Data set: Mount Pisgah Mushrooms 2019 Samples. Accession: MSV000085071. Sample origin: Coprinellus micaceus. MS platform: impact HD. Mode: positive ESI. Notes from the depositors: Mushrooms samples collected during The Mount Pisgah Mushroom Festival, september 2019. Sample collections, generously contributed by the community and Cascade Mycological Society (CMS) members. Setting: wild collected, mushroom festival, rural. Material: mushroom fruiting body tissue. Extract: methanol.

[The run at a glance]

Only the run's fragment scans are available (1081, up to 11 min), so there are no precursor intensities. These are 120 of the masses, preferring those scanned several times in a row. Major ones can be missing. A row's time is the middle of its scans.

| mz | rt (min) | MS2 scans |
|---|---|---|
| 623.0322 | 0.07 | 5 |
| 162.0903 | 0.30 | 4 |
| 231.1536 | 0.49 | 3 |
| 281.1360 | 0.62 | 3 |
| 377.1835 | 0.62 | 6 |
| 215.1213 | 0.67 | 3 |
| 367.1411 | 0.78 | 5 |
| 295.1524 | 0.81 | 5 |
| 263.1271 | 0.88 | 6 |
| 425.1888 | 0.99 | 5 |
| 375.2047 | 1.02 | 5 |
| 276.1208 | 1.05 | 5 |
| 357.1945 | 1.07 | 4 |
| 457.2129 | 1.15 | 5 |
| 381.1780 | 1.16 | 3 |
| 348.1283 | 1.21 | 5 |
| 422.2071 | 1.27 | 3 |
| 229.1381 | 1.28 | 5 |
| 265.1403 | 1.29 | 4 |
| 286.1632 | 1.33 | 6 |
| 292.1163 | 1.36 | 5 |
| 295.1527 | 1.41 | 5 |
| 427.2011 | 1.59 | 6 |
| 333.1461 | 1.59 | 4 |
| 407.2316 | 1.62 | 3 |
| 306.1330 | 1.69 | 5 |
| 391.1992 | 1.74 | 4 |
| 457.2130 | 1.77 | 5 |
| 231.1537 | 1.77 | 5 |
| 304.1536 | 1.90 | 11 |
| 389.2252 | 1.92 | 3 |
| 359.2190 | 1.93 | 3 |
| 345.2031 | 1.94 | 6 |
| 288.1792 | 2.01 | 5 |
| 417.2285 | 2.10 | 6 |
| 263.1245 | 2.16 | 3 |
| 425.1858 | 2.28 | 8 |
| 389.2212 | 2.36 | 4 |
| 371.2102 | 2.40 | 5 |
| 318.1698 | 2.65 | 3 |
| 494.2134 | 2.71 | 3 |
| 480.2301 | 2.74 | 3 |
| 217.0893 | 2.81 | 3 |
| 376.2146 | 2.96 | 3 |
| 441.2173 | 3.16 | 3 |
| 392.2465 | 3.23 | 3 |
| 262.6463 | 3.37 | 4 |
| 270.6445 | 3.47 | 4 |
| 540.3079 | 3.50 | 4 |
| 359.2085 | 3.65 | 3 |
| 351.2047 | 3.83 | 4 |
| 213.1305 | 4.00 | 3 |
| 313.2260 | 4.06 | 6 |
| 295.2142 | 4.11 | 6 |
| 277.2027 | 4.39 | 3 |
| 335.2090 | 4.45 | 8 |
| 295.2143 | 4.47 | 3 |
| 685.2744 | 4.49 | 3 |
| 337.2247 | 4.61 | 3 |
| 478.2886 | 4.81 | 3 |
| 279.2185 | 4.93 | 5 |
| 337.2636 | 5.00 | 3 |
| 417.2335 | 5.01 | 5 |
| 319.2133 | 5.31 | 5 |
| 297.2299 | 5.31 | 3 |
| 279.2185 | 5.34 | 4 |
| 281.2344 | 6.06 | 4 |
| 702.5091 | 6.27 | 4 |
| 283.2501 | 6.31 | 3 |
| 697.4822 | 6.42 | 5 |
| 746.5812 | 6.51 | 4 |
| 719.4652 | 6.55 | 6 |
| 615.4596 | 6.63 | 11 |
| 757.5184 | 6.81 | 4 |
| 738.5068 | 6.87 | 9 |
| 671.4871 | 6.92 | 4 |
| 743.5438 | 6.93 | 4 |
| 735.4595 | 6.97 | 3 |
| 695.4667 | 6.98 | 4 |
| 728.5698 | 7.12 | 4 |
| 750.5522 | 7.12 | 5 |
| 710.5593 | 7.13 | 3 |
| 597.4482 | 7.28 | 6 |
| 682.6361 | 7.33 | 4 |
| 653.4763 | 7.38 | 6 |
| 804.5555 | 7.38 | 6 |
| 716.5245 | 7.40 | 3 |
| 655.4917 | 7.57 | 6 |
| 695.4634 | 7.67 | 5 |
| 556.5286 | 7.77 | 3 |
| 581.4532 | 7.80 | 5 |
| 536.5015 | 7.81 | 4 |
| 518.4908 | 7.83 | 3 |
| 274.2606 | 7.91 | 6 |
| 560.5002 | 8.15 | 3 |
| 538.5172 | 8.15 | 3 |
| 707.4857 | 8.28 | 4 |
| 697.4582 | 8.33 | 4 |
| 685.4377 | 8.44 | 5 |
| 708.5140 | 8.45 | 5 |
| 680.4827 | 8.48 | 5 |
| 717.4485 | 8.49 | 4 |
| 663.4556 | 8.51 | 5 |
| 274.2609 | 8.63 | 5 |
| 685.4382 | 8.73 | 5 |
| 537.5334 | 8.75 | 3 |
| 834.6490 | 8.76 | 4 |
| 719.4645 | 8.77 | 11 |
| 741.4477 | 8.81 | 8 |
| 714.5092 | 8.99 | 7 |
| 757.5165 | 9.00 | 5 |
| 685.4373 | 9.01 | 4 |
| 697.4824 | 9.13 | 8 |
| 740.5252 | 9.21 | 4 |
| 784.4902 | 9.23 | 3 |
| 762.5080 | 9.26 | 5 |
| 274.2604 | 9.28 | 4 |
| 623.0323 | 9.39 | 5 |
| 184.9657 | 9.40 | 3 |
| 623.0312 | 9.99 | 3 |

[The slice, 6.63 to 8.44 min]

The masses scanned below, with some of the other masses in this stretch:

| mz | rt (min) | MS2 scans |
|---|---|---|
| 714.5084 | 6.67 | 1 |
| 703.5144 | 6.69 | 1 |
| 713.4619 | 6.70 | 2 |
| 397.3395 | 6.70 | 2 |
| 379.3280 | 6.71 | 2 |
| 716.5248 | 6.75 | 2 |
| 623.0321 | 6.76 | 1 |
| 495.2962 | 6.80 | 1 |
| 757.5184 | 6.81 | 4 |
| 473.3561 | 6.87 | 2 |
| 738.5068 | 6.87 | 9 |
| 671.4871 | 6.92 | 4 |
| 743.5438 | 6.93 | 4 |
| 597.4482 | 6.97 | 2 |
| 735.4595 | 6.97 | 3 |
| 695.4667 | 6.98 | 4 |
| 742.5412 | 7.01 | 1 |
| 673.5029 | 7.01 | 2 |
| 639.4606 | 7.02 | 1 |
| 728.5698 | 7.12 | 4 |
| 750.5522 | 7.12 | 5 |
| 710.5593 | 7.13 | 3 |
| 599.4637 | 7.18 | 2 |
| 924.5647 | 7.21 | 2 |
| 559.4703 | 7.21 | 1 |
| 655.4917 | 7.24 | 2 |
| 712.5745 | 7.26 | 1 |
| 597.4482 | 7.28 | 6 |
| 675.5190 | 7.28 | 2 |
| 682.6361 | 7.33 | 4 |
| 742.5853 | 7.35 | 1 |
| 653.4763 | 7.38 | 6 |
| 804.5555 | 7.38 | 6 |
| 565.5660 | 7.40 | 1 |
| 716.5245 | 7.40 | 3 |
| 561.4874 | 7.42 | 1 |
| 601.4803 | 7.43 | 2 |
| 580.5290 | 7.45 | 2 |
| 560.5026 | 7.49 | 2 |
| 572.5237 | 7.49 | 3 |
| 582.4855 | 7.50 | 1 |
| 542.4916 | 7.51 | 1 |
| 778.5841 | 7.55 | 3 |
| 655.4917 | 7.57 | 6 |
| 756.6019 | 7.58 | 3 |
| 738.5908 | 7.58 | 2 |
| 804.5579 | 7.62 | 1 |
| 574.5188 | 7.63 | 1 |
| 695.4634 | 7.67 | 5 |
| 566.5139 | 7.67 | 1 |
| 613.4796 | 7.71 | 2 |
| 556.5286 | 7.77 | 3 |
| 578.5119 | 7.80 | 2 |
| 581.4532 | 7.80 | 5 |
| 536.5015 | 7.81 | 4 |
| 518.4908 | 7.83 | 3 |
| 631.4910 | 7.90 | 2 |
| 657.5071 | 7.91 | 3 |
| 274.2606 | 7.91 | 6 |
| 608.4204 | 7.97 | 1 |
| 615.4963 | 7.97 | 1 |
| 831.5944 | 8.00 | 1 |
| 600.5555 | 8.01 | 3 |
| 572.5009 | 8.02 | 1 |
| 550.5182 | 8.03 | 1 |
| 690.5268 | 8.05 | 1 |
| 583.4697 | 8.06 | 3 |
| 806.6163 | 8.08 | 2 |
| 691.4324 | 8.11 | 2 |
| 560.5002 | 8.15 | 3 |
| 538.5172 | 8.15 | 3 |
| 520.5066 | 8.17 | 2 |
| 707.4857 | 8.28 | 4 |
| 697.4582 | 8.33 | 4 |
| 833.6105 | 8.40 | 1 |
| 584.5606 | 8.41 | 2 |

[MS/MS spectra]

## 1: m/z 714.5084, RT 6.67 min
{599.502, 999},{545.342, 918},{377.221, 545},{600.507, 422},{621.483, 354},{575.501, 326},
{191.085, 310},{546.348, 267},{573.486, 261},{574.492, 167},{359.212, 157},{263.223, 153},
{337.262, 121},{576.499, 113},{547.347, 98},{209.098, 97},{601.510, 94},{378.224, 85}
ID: Best ion formula, uncertain: C39H73NO8P+. Confidence 0.88. Likely class: Glycerophospholipids.
Fragment ions: 191.085 C15H11+ | 263.223 C14H31O4+ | 337.262 C20H35NO3+• | 377.221 C21H31NO5+• | 573.486 C37H65O4+ | 575.501 C37H67O4+ | 576.499 C36H66NO4+ | 621.483 C34H70O7P+ loss of C5H3NO

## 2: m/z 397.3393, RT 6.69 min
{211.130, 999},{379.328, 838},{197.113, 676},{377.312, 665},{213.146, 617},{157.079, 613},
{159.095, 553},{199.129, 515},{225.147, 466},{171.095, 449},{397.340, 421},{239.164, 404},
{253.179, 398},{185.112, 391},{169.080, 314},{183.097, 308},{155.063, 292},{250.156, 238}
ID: Mass differences fit H2O to 379.328.

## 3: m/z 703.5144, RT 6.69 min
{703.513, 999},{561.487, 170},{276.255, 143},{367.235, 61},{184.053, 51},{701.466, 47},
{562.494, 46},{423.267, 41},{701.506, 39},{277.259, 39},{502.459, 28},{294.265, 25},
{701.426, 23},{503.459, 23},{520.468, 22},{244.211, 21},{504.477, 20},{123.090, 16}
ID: Mass differences fit C2H8NO4P to 562.494.

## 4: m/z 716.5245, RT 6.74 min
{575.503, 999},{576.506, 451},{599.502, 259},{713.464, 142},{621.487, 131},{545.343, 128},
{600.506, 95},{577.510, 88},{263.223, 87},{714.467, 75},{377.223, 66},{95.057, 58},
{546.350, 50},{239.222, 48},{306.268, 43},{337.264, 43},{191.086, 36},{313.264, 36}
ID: Lipid: PE 34:2 (C39H74NO8P, [M+H]+).
Fragment ions: 263.223 C14H31O4+ | 377.223 C22H34O3P+ | 575.503 C37H67O4+ | 621.487 C34H70O7P+ loss of C5H5NO

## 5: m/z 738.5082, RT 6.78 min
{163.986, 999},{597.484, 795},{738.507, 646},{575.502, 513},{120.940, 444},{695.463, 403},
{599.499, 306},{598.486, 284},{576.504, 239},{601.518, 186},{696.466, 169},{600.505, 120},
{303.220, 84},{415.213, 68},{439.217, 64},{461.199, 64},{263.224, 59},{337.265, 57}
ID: Probably PE 34:2, C39H74NO8P, as [M+Na]+. This ion alone may not settle the call. Confidence 0.70.
Fragment ions: 597.484 C37H66NaO4+ | 599.499 C37H68NaO4+ | 601.518 C37H70NaO4+ | 695.463 C37H69NaO8P+ loss of C2H5N

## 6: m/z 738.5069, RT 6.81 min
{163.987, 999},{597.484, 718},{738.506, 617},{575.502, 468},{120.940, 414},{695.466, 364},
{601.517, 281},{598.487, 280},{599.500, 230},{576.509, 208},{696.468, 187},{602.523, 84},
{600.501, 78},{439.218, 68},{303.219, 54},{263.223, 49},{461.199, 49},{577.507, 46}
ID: Probably PE 34:2, C39H74NO8P, as [M+Na]+. This ion alone may not settle the call. Confidence 0.76.
Fragment ions: 263.223 C14H31O4+ | 597.484 C37H66NaO4+ | 599.500 C37H68NaO4+ | 601.517 C37H70NaO4+ | 695.466 C37H69NaO8P+ loss of C2H5N | 738.506 C39H74NNaO8P+ precursor

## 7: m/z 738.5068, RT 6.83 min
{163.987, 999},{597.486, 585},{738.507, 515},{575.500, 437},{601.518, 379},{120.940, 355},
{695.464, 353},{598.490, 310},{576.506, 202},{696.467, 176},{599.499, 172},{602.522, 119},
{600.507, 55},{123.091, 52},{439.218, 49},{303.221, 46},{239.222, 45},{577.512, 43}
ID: Probably PE 34:2, C39H74NO8P, as [M+Na]+. This ion alone may not settle the call. Confidence 0.76.
Fragment ions: 599.499 C37H68NaO4+ | 601.518 C37H70NaO4+ | 695.464 C37H69NaO8P+ loss of C2H5N | 738.507 C39H74NNaO8P+ precursor

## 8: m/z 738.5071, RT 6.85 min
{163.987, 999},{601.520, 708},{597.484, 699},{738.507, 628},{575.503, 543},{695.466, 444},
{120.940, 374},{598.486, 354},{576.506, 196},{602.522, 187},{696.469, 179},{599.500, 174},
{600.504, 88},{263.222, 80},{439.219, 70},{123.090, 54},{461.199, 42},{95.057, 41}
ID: Probably PE 34:2, C39H74NO8P, as [M+Na]+. This ion alone may not settle the call. Confidence 0.74.
Fragment ions: 263.222 C14H31O4+ | 597.484 C37H66NaO4+ | 599.500 C37H68NaO4+ | 695.466 C37H69NaO8P+ loss of C2H5N | 738.507 C39H74NNaO8P+ precursor

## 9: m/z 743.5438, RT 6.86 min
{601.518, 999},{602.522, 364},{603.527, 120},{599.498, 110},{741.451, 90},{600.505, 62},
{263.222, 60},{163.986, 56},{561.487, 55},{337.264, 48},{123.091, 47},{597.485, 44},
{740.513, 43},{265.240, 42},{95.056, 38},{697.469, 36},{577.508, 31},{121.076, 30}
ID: Best ion formula, uncertain: C41H77NO8P+. Confidence 0.88. Likely class: Glycerophospholipids. What was isolated is the M+1 isotope of that ion.

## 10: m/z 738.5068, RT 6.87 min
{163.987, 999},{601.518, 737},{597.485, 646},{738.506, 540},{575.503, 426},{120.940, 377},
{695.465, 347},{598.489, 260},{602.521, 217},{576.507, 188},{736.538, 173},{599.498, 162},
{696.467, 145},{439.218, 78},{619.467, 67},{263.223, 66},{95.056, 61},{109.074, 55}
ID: Probably PE 34:2, C39H74NO8P, as [M+Na]+. This ion alone may not settle the call. Confidence 0.74.
Fragment ions: 599.498 C37H68NaO4+ | 601.518 C37H70NaO4+ | 695.465 C37H69NaO8P+ loss of C2H5N | 738.506 C39H74NNaO8P+ precursor

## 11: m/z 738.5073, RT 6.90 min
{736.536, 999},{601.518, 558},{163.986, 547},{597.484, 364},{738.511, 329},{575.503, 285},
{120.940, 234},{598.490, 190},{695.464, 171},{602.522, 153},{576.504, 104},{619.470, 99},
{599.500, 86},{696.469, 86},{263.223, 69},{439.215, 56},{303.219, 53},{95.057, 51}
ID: Best ion formula, uncertain: C39H74NNaO8P+. Confidence 0.62.
Fragment ions: 597.484 C37H66NaO4+ | 599.500 C37H68NaO4+ | 601.518 C37H70NaO4+ | 695.464 C37H69NaO8P+ loss of C2H5N | 738.511 C39H74NNaO8P+ precursor

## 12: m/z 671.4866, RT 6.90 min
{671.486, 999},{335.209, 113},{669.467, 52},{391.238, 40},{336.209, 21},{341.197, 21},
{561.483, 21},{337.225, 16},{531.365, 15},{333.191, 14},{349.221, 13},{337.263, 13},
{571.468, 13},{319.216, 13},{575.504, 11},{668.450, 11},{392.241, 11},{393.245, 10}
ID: Unknown.

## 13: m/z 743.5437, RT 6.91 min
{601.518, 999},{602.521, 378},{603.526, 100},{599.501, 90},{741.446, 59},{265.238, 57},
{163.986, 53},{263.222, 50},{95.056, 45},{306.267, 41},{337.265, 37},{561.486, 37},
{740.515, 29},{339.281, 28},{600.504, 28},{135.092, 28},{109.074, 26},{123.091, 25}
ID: Best ion formula, uncertain: C41H77NO8P+. What was isolated is the M+1 isotope of that ion. Confidence 0.71.

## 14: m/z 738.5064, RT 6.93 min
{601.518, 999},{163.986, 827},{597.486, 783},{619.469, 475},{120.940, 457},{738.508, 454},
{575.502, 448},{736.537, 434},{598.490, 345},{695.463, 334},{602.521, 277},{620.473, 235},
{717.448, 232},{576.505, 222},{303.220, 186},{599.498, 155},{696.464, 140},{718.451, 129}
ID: Probably PE 34:2, C39H74NO8P, as [M+Na]+. This ion alone may not settle the call. Confidence 0.76.
Fragment ions: 599.498 C37H68NaO4+ | 601.518 C37H70NaO4+ | 695.463 C37H69NaO8P+ loss of C2H5N | 738.508 C39H74NNaO8P+ precursor

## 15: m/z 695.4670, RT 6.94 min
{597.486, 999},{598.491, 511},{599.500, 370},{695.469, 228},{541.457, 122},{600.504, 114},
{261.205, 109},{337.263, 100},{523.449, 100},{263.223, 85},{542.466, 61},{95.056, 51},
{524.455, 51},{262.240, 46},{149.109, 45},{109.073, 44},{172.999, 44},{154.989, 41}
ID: Best ion formula, uncertain: C39H68O8P+. Confidence 0.60.
Fragment ions: 154.989 C6H4O3P+ | 172.999 C6H6O4P+ | 261.205 C14H29O4+ | 263.223 C14H31O4+ | 597.486 C39H65O4+ loss of H3PO4 | 599.500 C39H67O4+ loss of HO4P

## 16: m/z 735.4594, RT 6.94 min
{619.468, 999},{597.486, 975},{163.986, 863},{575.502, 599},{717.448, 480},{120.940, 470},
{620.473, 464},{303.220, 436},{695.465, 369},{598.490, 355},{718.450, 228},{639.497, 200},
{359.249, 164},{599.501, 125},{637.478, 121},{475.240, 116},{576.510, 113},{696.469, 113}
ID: Best ion formula, uncertain: C39H69NaO9P+. This scan alone may not settle the call. Confidence 0.80.
Fragment ions: 597.486 C37H66NaO4+ | 599.501 C37H68NaO4+ | 637.478 C39H66NaO5+ loss of H3PO4 | 639.497 C39H68NaO5+ loss of HO4P | 717.448 C39H67NaO8P+ loss of H2O

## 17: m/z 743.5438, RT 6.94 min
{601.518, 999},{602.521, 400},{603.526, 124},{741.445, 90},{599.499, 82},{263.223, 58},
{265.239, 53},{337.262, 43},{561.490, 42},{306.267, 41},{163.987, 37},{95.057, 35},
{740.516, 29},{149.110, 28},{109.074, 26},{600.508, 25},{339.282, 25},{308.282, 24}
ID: Best ion formula, uncertain: C41H77NO8P+. What was isolated is the M+1 isotope of that ion. Confidence 0.65.

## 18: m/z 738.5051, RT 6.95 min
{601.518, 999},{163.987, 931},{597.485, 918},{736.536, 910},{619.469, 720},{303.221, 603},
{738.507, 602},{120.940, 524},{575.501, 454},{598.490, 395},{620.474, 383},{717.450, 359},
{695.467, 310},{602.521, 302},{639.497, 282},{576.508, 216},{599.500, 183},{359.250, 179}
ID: Probably PE 36:5, C41H72NO8P, as [M+H]+. This scan alone may not settle the call. Confidence 0.71.
Fragment ions: 303.221 C19H29NO2+• | 575.501 C37H67O4+ | 601.518 C39H69O4+ | 619.469 C34H68O7P+ | 639.497 C41H67O5+ | 695.467 C39H68O8P+ loss of C2H5N | 738.507 C41H73NO8P+ precursor

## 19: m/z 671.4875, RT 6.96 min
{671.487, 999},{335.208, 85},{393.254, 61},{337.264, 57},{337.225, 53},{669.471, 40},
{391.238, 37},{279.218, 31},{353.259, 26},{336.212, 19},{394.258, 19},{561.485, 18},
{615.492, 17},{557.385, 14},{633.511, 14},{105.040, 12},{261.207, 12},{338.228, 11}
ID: Unassigned.

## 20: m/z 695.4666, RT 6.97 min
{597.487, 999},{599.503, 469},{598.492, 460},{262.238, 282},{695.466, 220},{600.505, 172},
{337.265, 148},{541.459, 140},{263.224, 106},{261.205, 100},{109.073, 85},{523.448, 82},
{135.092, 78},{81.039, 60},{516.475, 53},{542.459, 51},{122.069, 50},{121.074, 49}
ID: Best ion formula, uncertain: C39H68O8P+. Confidence 0.60.
Fragment ions: 261.205 C14H29O4+ | 541.459 C36H61O3+ | 597.487 C39H65O4+ loss of H3PO4 | 599.503 C39H67O4+ loss of HO4P | 695.466 C39H68O8P+ precursor

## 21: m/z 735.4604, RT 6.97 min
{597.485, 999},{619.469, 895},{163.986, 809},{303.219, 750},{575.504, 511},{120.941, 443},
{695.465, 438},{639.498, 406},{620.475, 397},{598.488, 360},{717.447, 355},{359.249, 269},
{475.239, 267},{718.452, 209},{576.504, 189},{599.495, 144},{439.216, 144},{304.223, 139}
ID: Best ion formula, uncertain: C39H69NaO9P+. This scan alone may not settle the call. Confidence 0.69.
Fragment ions: 597.485 C37H66NaO4+ | 639.498 C39H68NaO5+ loss of HO4P | 717.447 C39H67NaO8P+ loss of H2O | 718.452 C39H68NaO8P+•

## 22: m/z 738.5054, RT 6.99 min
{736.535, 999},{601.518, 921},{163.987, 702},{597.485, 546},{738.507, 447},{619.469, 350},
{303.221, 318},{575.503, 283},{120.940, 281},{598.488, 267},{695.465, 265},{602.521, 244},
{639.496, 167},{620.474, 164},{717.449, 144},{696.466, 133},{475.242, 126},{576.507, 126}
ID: Composition C39H74NNaO8P+; not identified further. Confidence 0.96. Likely class: Glycerophospholipids. This ion alone may not settle the call.
Fragment ions: 475.242 C21H41NaO8P+ | 597.485 C37H66NaO4+ | 601.518 C37H70NaO4+ | 695.465 C37H69NaO8P+ loss of C2H5N | 738.507 C39H74NNaO8P+ precursor

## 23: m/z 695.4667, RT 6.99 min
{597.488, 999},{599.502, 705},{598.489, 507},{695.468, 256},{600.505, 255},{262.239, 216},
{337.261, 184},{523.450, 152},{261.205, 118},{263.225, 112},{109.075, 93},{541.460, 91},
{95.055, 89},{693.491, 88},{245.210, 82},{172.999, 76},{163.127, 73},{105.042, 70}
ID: Best ion formula, uncertain: C39H68O8P+. Confidence 0.60.
Fragment ions: 245.210 C14H29O3+ | 261.205 C14H29O4+ | 541.460 C36H61O3+ | 597.488 C39H65O4+ loss of H3PO4 | 599.502 C39H67O4+ loss of HO4P | 695.468 C39H68O8P+ precursor

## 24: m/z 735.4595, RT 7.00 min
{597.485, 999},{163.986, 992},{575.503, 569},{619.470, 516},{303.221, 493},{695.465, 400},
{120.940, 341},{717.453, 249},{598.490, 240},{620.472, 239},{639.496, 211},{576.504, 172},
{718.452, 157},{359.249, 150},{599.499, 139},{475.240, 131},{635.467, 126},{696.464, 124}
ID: Best ion formula, uncertain: C39H69NaO9P+. This scan alone may not settle the call. Confidence 0.61.
Fragment ions: 597.485 C37H66NaO4+ | 599.499 C37H68NaO4+ | 639.496 C39H68NaO5+ loss of HO4P | 718.452 C39H68NaO8P+•

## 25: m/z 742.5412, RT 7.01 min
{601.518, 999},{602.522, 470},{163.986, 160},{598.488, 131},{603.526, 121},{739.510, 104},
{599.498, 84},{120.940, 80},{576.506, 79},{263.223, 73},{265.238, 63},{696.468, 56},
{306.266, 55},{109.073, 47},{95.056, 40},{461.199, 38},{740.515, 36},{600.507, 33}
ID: phosphatidylethanolamine; PE 36:3; C41H76NO8P; [M+H]+.
Fragment ions: 263.223 C14H31O4+ | 601.518 C39H69O4+

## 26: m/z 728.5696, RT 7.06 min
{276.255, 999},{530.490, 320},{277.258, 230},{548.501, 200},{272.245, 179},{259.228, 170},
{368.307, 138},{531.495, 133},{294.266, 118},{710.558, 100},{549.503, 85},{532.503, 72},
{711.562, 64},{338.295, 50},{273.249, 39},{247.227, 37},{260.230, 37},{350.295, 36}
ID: Best ion formula, uncertain: C41H78NO9+. This scan alone may not settle the call.

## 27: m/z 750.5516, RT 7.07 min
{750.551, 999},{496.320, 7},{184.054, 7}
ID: Best ion formula, uncertain: C41H77NNaO9+. This scan alone may not settle the call.

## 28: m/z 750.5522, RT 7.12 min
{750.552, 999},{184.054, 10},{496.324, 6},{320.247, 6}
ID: Best ion formula, uncertain: C41H77NNaO9+. Confidence 0.84. Likely class: Sphingolipids. This scan alone may not settle the call.

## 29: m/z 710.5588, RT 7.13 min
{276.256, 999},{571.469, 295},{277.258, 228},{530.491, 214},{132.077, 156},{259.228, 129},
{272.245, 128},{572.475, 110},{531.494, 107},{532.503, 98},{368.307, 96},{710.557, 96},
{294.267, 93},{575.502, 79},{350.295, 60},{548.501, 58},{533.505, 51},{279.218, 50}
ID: Best ion formula, uncertain: C41H76NO8+. This scan alone may not settle the call.

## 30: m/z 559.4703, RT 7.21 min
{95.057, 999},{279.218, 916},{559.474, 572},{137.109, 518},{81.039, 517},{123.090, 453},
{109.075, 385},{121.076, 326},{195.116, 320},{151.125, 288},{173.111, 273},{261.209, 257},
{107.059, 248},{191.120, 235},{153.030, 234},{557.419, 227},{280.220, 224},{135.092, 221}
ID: By mass alone: 153.030 C6H5N2O3+, 135.092 C8H11N2+, 121.076 C7H9N2+.

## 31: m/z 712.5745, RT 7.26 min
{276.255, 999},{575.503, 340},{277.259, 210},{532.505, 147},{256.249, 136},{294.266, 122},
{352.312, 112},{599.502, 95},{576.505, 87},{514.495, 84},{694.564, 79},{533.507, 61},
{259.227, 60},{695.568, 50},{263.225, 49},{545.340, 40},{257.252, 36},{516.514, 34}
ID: Best ion formula, uncertain: C41H78NO8+.

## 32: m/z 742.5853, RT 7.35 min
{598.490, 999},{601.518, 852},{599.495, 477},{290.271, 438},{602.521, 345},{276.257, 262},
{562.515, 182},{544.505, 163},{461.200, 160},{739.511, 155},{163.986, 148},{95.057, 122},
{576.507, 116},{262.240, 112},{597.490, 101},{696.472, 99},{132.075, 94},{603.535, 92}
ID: Best ion formula, uncertain: C42H80NO9+. This scan alone may not settle the call.

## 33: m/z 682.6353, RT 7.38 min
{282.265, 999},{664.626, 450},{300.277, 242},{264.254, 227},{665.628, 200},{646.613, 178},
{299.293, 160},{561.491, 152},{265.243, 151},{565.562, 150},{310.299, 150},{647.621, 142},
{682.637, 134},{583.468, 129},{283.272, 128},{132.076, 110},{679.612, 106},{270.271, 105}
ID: Best ion formula, uncertain: C42H84NO5+. This scan alone may not settle the call. Much of the strong signal is not assigned to this ion.

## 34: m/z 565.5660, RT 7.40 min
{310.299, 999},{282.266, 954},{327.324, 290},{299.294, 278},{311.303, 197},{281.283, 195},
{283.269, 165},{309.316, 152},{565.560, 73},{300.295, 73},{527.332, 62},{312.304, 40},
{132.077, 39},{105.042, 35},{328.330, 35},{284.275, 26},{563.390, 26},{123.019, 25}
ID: Tentative formulas, best first: C36H73N2O2+, score 0.26.

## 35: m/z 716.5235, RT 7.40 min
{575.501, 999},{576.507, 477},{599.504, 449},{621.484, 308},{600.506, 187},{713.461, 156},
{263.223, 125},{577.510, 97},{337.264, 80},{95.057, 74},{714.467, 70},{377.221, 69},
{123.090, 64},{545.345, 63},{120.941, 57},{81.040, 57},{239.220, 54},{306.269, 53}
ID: Level 3: PE 34:2 | C39H74NO8P | [M+H]+. Sum composition; the individual chains are not resolved.
Fragment ions: 263.223 C14H31O4+ | 575.501 C37H67O4+ | 621.484 C34H70O7P+ loss of C5H5NO

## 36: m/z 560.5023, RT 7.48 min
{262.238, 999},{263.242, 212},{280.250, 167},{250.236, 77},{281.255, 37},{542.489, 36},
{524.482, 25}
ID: Tentative formulas, best first: C36H66NO3+, score 0.60. Top candidate: [M+H]+ of C36H65NO3.

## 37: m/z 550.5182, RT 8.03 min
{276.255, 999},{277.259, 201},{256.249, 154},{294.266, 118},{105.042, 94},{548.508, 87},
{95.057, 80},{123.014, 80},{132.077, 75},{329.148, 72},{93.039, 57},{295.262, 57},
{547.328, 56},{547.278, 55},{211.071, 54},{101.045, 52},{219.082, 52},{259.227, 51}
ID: Tentative formulas, best first: C35H68NO3+, score 0.60. Top candidate: [M+H]+ of C35H67NO3. If C35H68NO3+: assigned ions: 295.262 C19H35O2+, 276.255 C15H34NO3+, 259.227 C15H31O3+.

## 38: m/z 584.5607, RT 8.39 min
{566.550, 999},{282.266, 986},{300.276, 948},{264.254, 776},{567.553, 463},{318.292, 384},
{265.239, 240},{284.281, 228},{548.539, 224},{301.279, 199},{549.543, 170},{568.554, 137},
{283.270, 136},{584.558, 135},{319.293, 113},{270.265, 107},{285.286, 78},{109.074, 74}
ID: Mass differences fit H2O to 566.550, 2 H2O to 548.539.

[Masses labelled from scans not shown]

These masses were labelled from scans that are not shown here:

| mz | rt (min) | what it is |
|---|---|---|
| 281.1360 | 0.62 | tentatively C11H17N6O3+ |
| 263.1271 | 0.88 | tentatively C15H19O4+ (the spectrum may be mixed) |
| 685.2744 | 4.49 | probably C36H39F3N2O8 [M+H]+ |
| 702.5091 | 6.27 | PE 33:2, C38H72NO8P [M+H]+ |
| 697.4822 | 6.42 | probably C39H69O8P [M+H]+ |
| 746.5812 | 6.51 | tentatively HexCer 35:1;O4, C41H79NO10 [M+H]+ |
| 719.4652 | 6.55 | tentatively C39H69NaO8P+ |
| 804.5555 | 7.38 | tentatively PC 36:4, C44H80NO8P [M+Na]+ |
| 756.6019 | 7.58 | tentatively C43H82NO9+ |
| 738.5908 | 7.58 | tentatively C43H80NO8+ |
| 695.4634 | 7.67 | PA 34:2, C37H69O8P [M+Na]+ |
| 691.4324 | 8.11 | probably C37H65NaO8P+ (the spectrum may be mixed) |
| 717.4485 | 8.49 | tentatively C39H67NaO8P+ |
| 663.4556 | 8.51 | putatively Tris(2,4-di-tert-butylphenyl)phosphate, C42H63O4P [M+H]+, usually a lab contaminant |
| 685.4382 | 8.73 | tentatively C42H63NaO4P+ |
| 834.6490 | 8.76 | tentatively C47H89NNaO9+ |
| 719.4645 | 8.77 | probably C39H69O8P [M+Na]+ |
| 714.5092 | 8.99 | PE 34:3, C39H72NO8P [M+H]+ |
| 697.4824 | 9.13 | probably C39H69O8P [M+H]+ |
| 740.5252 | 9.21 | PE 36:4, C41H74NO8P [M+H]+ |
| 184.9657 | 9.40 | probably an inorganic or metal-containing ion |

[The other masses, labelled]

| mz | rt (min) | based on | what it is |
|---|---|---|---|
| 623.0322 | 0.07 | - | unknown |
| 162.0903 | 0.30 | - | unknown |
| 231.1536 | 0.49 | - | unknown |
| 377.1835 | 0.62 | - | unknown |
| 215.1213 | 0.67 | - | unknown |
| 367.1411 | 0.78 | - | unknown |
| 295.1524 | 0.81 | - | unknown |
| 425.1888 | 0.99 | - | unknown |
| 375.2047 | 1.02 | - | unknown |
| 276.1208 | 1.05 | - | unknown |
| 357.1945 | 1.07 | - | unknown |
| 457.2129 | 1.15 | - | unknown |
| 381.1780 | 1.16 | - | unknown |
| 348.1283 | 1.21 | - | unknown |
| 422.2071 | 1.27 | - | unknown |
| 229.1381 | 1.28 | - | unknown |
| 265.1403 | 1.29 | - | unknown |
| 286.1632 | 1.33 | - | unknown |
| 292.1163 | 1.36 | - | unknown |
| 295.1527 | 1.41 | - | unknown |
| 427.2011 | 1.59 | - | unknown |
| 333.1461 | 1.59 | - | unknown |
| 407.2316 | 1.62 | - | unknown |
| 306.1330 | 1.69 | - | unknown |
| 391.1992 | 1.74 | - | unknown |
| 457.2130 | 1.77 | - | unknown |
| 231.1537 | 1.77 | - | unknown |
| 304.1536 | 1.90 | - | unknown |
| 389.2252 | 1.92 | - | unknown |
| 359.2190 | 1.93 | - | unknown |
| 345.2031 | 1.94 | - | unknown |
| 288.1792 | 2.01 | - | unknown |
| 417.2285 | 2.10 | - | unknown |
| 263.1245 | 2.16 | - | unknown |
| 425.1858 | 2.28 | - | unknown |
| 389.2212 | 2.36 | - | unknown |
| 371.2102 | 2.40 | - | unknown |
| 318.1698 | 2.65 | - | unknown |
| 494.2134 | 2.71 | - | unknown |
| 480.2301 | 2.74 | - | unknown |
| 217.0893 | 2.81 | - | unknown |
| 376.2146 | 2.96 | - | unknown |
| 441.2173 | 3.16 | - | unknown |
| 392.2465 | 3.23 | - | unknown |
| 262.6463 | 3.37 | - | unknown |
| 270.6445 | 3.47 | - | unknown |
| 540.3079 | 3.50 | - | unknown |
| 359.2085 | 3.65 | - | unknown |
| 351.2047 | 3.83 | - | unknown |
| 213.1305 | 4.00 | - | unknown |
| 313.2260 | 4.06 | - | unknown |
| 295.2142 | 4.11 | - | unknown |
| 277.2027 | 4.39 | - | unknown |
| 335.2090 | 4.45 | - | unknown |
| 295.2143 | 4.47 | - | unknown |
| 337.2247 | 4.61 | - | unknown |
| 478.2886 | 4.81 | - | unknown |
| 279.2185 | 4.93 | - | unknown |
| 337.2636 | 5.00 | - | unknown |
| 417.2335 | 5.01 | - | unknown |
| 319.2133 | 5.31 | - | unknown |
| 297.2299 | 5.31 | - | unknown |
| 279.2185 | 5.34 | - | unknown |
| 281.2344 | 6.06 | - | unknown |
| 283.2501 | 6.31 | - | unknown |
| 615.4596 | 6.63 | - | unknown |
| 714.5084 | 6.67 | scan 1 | tentatively C39H73NO8P+ |
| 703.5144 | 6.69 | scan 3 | unknown |
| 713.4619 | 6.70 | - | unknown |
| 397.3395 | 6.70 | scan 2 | unknown |
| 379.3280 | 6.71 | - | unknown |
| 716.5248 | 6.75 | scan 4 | PE 34:2, C39H74NO8P [M+H]+ |
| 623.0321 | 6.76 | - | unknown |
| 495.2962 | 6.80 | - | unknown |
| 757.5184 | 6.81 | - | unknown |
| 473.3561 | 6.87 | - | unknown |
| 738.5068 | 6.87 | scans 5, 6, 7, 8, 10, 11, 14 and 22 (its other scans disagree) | likely PE 34:2, C39H74NO8P [M+Na]+ |
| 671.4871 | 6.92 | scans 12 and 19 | unknown |
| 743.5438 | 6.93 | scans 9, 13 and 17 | perhaps an isotope peak of C41H77NO8P+ |
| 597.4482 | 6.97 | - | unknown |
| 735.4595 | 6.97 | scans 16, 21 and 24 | tentatively C39H69NaO9P+ |
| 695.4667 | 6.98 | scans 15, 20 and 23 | tentatively C39H68O8P+ |
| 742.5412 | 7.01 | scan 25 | PE 36:3, C41H76NO8P [M+H]+ |
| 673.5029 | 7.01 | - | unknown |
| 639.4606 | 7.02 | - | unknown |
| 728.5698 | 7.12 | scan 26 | tentatively C41H78NO9+ |
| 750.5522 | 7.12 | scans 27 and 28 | tentatively C41H77NNaO9+ |
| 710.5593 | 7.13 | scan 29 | tentatively C41H76NO8+ |
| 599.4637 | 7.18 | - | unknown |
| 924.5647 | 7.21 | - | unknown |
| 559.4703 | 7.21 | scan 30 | unknown |
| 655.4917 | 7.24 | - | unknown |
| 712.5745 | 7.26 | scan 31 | tentatively C41H78NO8+ |
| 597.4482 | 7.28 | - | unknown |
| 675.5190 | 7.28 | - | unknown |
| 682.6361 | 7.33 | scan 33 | tentatively C42H84NO5+ (the spectrum may be mixed) |
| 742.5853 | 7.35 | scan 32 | tentatively C42H80NO9+ |
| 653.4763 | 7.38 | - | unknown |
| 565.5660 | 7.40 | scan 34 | unknown |
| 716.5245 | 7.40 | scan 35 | PE 34:2, C39H74NO8P [M+H]+ |
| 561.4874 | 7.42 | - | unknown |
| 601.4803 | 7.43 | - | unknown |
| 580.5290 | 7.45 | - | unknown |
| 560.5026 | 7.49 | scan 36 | unknown |
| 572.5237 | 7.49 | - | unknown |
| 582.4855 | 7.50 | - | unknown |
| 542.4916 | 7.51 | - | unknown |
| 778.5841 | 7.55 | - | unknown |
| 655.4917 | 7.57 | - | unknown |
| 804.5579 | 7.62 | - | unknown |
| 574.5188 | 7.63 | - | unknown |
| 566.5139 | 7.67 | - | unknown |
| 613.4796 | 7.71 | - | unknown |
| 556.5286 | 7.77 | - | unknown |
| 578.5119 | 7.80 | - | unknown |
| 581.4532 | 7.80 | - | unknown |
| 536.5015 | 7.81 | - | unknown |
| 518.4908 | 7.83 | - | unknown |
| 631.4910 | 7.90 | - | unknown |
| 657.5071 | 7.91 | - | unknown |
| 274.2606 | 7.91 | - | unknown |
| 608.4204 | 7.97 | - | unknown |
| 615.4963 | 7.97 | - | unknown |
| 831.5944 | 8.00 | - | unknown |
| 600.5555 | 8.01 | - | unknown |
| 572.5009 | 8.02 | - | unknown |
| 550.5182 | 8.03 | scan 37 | unknown |
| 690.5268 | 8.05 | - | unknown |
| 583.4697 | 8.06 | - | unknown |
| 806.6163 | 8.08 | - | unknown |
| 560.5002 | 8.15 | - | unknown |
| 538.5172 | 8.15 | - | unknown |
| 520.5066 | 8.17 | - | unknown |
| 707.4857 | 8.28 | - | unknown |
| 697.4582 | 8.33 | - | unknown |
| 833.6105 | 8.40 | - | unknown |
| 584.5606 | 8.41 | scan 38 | unknown |
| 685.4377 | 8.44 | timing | probably [M+Na]+ of the molecule that gives 663.4556 (putatively Tris(2,4-di-tert-butylphenyl)phosphate), usually a lab contaminant |
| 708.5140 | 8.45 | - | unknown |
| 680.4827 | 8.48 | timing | probably [M+NH4]+ of the molecule that gives 663.4556 (putatively Tris(2,4-di-tert-butylphenyl)phosphate), usually a lab contaminant |
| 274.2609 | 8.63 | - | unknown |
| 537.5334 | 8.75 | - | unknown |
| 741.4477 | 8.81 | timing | probably [M+2Na-H]+ of the molecule that gives 719.4645 (C39H69O8P) |
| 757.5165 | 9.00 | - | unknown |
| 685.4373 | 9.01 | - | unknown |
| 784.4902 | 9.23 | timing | probably [M+2Na-H]+ of the molecule that gives 740.5252 (PE 36:4) |
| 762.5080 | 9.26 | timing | probably [M+Na]+ of the molecule that gives 740.5252 (PE 36:4) |
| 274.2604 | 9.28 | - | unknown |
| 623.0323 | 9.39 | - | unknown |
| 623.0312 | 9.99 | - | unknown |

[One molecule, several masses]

- At 8.51 min, 3 masses probably come from one molecule, putatively Tris(2,4-di-tert-butylphenyl)phosphate (C42H63O4P), usually a lab contaminant: 663.4556 [M+H]+, 685.4377 [M+Na]+ and 680.4827 [M+NH4]+.
- At 8.77 min, 2 masses probably come from one molecule, C39H69O8P: 719.4645 [M+Na]+ and 741.4477 [M+2Na-H]+.
- At 9.21 min, 3 masses probably come from one molecule, PE 36:4 (C41H74NO8P): 740.5252 [M+H]+, 762.5080 [M+Na]+ and 784.4902 [M+2Na-H]+.